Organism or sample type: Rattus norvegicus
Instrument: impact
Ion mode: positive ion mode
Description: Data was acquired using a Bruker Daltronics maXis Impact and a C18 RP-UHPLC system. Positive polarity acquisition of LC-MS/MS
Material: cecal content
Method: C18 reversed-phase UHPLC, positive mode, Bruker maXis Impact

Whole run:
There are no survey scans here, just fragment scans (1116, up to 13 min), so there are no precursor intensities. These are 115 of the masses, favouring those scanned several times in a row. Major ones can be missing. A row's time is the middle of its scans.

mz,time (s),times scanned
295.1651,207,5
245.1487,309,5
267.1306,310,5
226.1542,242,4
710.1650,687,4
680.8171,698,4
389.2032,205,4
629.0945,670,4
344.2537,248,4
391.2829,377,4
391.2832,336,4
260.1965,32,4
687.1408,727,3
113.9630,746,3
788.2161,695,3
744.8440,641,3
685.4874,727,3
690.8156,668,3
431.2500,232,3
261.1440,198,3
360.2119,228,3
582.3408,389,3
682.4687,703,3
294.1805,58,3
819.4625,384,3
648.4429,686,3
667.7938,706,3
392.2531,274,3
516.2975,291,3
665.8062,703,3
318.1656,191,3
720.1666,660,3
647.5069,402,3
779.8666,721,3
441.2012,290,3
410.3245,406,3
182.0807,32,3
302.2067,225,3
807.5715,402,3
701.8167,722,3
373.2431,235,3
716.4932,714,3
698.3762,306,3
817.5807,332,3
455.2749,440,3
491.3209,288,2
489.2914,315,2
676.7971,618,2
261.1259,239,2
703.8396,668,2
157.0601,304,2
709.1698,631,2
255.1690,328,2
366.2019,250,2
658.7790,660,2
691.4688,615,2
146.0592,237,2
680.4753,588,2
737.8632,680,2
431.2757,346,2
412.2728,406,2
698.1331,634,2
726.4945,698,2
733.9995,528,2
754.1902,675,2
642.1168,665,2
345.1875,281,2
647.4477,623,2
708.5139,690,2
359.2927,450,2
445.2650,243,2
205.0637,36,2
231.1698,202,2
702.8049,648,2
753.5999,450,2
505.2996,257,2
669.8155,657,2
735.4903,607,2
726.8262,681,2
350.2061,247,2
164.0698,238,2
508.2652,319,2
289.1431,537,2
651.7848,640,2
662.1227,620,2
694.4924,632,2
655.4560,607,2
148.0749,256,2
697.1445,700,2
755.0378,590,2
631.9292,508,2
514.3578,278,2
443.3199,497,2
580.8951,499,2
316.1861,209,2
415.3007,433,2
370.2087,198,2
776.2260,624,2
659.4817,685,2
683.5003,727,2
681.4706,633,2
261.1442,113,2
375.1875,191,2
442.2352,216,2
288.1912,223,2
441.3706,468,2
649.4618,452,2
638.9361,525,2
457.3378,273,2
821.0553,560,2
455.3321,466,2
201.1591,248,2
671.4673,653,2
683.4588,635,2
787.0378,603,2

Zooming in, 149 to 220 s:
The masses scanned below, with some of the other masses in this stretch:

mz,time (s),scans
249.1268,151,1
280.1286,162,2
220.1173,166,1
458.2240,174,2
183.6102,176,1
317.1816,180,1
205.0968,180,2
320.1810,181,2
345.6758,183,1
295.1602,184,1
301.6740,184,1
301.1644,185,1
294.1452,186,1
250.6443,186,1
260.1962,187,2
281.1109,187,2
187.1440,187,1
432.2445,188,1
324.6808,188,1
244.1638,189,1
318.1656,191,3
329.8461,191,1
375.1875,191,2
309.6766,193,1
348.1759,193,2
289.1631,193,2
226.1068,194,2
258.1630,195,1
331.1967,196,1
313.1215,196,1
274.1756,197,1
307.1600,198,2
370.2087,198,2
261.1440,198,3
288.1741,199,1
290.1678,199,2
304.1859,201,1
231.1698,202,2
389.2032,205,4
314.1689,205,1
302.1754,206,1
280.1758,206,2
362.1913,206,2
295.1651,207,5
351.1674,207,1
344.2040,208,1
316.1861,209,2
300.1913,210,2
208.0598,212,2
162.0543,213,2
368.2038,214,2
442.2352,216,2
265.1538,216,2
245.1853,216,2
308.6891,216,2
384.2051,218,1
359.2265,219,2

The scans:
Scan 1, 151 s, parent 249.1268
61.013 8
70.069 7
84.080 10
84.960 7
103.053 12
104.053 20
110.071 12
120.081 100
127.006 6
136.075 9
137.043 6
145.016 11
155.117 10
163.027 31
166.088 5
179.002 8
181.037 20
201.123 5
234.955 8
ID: Low-mass fragments fit 103.053 C8H7+, 84.080 C5H10N+. Formula: undetermined. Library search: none.

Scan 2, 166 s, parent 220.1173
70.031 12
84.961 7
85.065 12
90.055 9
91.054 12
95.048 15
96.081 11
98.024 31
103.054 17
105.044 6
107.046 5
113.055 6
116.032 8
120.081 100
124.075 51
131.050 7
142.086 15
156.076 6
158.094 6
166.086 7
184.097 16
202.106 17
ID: [M+H]+ of C9H17NO5, probably pantothenic acid, CC(C)(CO)C(O)C(=O)NCCC(=O)O.
Chance of each structure for C9H17NO5 [M+H]+:
87% pantothenic acid, CC(C)(CO)C(O)C(=O)NCCC(=O)O
13% not listed
Assigned peaks:
202.106 C9H16NO4+
184.097 C9H14NO3+
166.086 C9H12NO2+
142.086 C7H12NO2+
124.075 C7H10NO+
120.081 C8H10N+
103.054 C8H7+
98.024 C4H4NO2+
96.081 C6H10N+
95.048 C6H7O+
91.054 C7H7+
90.055 C3H8NO2+
85.065 C5H9O+

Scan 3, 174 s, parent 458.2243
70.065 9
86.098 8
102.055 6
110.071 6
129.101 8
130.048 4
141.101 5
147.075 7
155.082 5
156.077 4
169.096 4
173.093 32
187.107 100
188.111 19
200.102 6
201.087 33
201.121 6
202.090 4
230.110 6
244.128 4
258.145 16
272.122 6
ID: Low-mass fragments fit 147.075 C5H11N2O3+, 102.055 C4H8NO2+, 70.065 C4H8N+. Formula: undetermined. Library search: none.

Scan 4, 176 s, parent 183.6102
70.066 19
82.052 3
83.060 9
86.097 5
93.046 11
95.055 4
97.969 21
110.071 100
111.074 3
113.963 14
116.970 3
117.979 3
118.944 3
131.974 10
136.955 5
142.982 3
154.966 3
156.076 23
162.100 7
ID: Formula: undetermined. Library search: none.

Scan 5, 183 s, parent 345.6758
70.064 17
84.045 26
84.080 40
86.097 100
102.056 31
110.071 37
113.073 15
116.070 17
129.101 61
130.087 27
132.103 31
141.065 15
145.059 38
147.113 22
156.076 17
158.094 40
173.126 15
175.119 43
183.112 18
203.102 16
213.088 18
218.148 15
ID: Low-mass fragments fit 116.070 C5H10NO2+, 110.071 C5H8N3+, 86.097 C5H12N+, 84.080 C5H10N+, 84.045 C4H6NO+, 70.064 C4H8N+. Formula: undetermined. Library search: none.

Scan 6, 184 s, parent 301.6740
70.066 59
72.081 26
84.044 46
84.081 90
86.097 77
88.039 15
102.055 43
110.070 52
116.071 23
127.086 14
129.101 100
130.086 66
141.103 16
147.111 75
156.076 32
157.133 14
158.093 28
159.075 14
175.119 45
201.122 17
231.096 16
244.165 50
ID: Low-mass fragments fit 88.039 C3H6NO2+, 86.097 C5H12N+, 84.081 C5H10N+, 84.044 C4H6NO+, 72.081 C4H10N+, 70.066 C4H8N+. Formula: undetermined. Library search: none.

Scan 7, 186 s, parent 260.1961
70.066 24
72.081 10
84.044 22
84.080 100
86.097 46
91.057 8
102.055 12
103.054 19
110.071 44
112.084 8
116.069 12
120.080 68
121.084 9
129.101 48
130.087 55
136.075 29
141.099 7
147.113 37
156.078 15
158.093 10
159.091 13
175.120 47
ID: C12H26N3O3+; most likely C12H25N3O3 as [M+H]+. No structure assigned. Class: Carboxylic acids and derivatives.
Assigned peaks:
147.113 C6H15N2O2+
136.075 C8H10NO+
130.087 C6H12NO2+
129.101 C6H13N2O+
120.080 C8H10N+
116.069 C5H10NO2+
110.071 C5H8N3+
103.054 C8H7+
102.055 C4H8NO2+
86.097 C5H12N+
84.080 C5H10N+
84.044 C4H6NO+
72.081 C4H10N+

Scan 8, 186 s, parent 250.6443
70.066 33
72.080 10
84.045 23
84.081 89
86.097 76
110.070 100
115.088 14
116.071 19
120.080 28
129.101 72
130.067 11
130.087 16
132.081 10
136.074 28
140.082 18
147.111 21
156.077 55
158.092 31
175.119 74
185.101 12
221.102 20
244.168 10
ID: Formula: undetermined. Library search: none.

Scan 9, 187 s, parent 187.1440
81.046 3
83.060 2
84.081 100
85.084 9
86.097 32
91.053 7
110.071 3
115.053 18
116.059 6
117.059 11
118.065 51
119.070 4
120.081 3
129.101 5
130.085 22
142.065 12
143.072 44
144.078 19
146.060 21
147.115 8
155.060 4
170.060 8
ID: Ion formula probably C9H19N2O2+. The call may need more than this one scan. Some main peaks are unassigned, so the spectrum may be mixed.

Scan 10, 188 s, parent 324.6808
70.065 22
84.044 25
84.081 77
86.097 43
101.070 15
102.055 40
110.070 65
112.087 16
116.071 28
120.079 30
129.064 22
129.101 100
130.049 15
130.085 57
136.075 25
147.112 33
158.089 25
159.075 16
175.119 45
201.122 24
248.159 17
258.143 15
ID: Low-mass fragments fit 116.071 C5H10NO2+, 110.070 C5H8N3+, 102.055 C4H8NO2+, 101.070 C4H9N2O+, 86.097 C5H12N+, 84.081 C5H10N+, 84.044 C4H6NO+, 70.065 C4H8N+. Formula: undetermined. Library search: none.

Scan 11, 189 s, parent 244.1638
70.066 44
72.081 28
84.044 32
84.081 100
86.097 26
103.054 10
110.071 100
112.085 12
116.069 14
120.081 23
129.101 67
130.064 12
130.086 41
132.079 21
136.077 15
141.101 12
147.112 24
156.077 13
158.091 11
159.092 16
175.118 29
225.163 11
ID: Ion formula probably C11H22N3O3+. The call may need more than this one scan.
Assigned peaks:
158.091 C6H12N3O2+
147.112 C6H15N2O2+
141.101 C7H13N2O+
132.079 C9H10N+
130.086 C6H12NO2+
130.064 C9H8N+
129.101 C6H13N2O+
120.081 C8H10N+
116.069 C5H10NO2+
110.071 C5H8N3+
103.054 C8H7+
86.097 C5H12N+
84.081 C5H10N+
84.044 C4H6NO+
72.081 C4H10N+

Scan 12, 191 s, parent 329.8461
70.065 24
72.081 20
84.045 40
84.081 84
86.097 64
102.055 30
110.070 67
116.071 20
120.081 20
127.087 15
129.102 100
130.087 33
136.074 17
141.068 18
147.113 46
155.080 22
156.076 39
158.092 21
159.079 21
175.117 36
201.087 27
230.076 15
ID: Low-mass fragments fit 127.087 C6H11N2O+, 120.081 C8H10N+, 110.070 C5H8N3+, 102.055 C4H8NO2+, 86.097 C5H12N+, 84.081 C5H10N+, 84.045 C4H6NO+, 72.081 C4H10N+, 70.065 C4H8N+. Formula: undetermined. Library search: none.

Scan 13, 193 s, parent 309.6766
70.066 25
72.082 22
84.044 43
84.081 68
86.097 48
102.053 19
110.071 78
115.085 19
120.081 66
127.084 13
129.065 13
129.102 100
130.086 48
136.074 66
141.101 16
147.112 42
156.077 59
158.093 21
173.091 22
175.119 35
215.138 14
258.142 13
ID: Low-mass fragments fit 86.097 C5H12N+, 84.081 C5H10N+, 84.044 C4H6NO+. Formula: undetermined. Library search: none.

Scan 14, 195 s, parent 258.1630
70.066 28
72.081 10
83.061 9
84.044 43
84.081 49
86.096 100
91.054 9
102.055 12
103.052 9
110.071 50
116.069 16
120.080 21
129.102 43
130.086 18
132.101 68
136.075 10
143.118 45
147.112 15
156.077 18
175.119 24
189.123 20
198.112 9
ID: Low-mass fragments fit 143.118 C7H15N2O+, 86.096 C5H12N+, 84.081 C5H10N+, 84.044 C4H6NO+, 72.081 C4H10N+, 70.066 C4H8N+. Formula: undetermined. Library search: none.

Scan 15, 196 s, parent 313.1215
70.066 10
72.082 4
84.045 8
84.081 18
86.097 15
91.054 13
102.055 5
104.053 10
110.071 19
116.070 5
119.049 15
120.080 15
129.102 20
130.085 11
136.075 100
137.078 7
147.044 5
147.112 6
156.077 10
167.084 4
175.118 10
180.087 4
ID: [M+H]+ of C14H20N2O4S; a weak lead is Tyr-Met, CSCCC(NC(=O)C(N)Cc1ccc(O)cc1)C(=O)O or something close to it. Class: Carboxylic acids and derivatives.
Assigned peaks:
147.112 C6H15N2O2+
147.044 C9H7O2+
136.075 C8H10NO+
130.085 C6H12NO2+
129.102 C6H13N2O+
120.080 C8H10N+
119.049 C8H7O+
116.070 C5H10NO2+
104.053 C4H10NS+
102.055 C4H8NO2+
91.054 C7H7+
86.097 C5H12N+
84.081 C5H10N+

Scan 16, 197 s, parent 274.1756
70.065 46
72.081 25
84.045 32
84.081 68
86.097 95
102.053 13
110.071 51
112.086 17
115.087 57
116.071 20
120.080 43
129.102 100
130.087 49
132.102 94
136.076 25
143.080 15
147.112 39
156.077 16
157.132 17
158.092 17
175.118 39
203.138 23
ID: C12H24N3O4+; most likely C12H23N3O4 as [M+H]+. No structure assigned.
Assigned peaks:
203.138 C9H19N2O3+
158.092 C6H12N3O2+
147.112 C6H15N2O2+
143.080 C6H11N2O2+
136.076 C8H10NO+
132.102 C6H14NO2+
130.087 C6H12NO2+
129.102 C6H13N2O+
120.080 C8H10N+
116.071 C5H10NO2+
115.087 C5H11N2O+
112.086 C5H10N3+
110.071 C5H8N3+
86.097 C5H12N+
84.081 C5H10N+
84.045 C4H6NO+
72.081 C4H10N+
70.065 C4H8N+

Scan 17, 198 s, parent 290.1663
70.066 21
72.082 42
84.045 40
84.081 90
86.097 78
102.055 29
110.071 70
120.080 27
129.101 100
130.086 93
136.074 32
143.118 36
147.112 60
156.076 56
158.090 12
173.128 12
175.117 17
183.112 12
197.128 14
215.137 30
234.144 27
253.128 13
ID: Low-mass fragments fit 147.112 C6H15N2O2+, 120.080 C8H10N+, 86.097 C5H12N+, 84.081 C5H10N+, 84.045 C4H6NO+. Formula: undetermined. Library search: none.

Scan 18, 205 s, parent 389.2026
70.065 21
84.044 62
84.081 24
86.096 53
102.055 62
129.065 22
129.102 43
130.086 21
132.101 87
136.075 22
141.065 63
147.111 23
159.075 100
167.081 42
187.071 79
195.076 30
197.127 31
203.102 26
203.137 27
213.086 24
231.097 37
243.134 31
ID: C16H29N4O7+; most likely C16H28N4O7 as [M+H]+. No structure assigned.
Assigned peaks:
243.134 C11H19N2O4+
231.097 C9H15N2O5+
213.086 C9H13N2O4+
203.137 C9H19N2O3+
203.102 C8H15N2O4+
197.127 C10H17N2O2+
195.076 C9H11N2O3+
187.071 C7H11N2O4+
167.081 C8H11N2O2+
159.075 C6H11N2O3+
147.111 C6H15N2O2+
141.065 C6H9N2O2+
136.075 C8H10NO+
132.101 C6H14NO2+
130.086 C6H12NO2+
129.102 C6H13N2O+
129.065 C5H9N2O2+
102.055 C4H8NO2+
86.096 C5H12N+
84.081 C5H10N+
84.044 C4H6NO+
70.065 C4H8N+

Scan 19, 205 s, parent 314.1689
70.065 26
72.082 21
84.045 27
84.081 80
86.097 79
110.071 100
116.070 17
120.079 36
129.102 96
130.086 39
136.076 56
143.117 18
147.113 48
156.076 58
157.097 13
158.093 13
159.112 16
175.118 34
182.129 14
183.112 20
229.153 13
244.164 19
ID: Ion formula probably C14H24N3O5+. This ion alone may not settle the call.
Assigned peaks:
244.164 C11H22N3O3+
229.153 C11H21N2O3+
183.112 C9H15N2O2+
182.129 C9H16N3O+
159.112 C7H15N2O2+
157.097 C7H13N2O2+
156.076 C6H10N3O2+
147.113 C6H15N2O2+
143.117 C7H15N2O+
136.076 C8H10NO+
130.086 C6H12NO2+
129.102 C6H13N2O+
120.079 C8H10N+
116.070 C5H10NO2+
110.071 C5H8N3+
86.097 C5H12N+
84.081 C5H10N+
84.045 C4H6NO+
70.065 C4H8N+

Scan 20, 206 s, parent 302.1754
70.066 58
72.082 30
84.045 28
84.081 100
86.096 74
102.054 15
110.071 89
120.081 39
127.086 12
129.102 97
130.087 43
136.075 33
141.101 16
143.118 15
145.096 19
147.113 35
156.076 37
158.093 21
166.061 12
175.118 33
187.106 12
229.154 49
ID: Low-mass fragments fit 143.118 C7H15N2O+, 130.087 C6H12NO2+, 120.081 C8H10N+, 102.054 C4H8NO2+, 86.096 C5H12N+, 84.081 C5H10N+, 84.045 C4H6NO+. Formula: undetermined. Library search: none.

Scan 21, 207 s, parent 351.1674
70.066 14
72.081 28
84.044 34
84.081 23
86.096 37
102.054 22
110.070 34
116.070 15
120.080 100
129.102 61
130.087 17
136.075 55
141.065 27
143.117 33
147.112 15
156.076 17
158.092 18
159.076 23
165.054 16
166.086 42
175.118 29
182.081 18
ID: C16H23N4O5+; most likely C16H22N4O5 as [M+H]+. No structure assigned.
Chance of each structure for C16H22N4O5 [M+H]+:
16% Asn-Ala-Phe, CC(NC(=O)C(N)CC(N)=O)C(=O)NC(Cc1ccccc1)C(=O)O
3% Ala-Asn-Phe, CC(N)C(=O)NC(CC(N)=O)C(=O)NC(Cc1ccccc1)C(=O)O
81% not listed
Assigned peaks:
182.081 C9H12NO3+
175.118 C6H15N4O2+
166.086 C9H12NO2+
165.054 C9H9O3+
159.076 C6H11N2O3+
158.092 C6H12N3O2+
156.076 C6H10N3O2+
147.112 C6H15N2O2+
143.117 C7H15N2O+
141.065 C6H9N2O2+
136.075 C8H10NO+
129.102 C6H13N2O+
120.080 C8H10N+
116.070 C5H10NO2+
110.070 C5H8N3+
102.054 C4H8NO2+
86.096 C5H12N+
84.081 C5H10N+
84.044 C4H6NO+
72.081 C4H10N+
70.066 C4H8N+

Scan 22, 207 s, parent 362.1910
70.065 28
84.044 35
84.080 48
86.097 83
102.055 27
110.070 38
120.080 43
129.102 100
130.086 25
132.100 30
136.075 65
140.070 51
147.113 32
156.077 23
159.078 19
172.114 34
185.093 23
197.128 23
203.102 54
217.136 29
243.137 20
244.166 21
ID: C15H28N3O7+; most likely C15H27N3O7 as [M+H]+. No structure assigned.
Assigned peaks:
243.137 C14H17N3O+•
203.102 C8H15N2O4+
197.128 C10H17N2O2+
185.093 C11H11N3+•
159.078 C9H9N3+•
147.113 C6H15N2O2+
140.070 C7H10NO2+
136.075 C8H10NO+
132.100 C6H14NO2+
130.086 C6H12NO2+
129.102 C6H13N2O+
120.080 C8H10N+
110.070 C5H8N3+
102.055 C4H8NO2+
86.097 C5H12N+
84.080 C5H10N+
84.044 C4H6NO+
70.065 C4H8N+

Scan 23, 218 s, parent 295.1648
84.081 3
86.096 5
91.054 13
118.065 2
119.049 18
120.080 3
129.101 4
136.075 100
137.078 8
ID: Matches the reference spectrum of H-Tyr-Leu-OH. Formula C15H22N2O4, ion [M+H]+, structure CC(C)CC(NC(=O)C(N)Cc1ccc(O)cc1)C(=O)O. Alternative with the same formula: H-Tyr-Ile-OH (CCC(C)C(NC(=O)C(N)Cc1ccc(O)cc1)C(=O)O).
Assigned peaks:
136.075 C8H10NO+
119.049 C8H7O+
91.054 C7H7+
86.096 C5H12N+

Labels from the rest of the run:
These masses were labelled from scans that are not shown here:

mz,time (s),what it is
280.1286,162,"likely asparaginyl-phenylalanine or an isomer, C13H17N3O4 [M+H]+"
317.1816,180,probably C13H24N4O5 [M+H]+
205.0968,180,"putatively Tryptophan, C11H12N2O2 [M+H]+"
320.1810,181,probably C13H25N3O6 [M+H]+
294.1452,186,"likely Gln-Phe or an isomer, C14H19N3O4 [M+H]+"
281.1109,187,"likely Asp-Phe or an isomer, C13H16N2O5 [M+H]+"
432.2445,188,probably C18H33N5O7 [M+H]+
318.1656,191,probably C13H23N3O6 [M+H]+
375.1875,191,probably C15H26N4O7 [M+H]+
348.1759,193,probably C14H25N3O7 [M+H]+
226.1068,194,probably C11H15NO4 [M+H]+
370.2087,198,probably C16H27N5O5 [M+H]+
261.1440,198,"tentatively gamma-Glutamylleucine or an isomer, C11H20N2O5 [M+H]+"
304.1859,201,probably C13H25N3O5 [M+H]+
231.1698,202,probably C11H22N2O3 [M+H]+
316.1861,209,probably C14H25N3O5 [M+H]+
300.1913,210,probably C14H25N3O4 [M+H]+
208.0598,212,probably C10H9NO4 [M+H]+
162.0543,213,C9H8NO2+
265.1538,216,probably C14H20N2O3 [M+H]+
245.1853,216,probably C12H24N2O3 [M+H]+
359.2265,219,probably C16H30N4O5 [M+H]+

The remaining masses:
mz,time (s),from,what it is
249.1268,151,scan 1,unknown
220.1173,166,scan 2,"likely pantothenic acid, C9H17NO5 [M+H]+"
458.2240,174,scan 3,unknown
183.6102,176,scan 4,unknown
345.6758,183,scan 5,unknown
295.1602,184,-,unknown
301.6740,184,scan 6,unknown
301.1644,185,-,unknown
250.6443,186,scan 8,unknown
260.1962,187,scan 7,probably C12H25N3O3 [M+H]+
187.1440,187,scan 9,tentatively C9H19N2O2+ (the spectrum may be mixed)
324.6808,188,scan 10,unknown
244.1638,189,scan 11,tentatively C11H22N3O3+
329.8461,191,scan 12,unknown
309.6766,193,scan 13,unknown
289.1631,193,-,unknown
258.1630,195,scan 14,unknown
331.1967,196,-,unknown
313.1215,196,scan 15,"tentatively Tyr-Met or an isomer, C14H20N2O4S [M+H]+"
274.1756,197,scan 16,probably C12H23N3O4 [M+H]+
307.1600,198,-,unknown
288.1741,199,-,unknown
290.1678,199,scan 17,unknown
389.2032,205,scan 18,probably C16H28N4O7 [M+H]+
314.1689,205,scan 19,tentatively C14H24N3O5+
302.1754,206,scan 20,unknown
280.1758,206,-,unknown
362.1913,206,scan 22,probably C15H27N3O7 [M+H]+
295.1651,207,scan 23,"putatively H-Tyr-Leu-OH or an isomer, C15H22N2O4 [M+H]+"
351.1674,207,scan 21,probably C16H22N4O5 [M+H]+
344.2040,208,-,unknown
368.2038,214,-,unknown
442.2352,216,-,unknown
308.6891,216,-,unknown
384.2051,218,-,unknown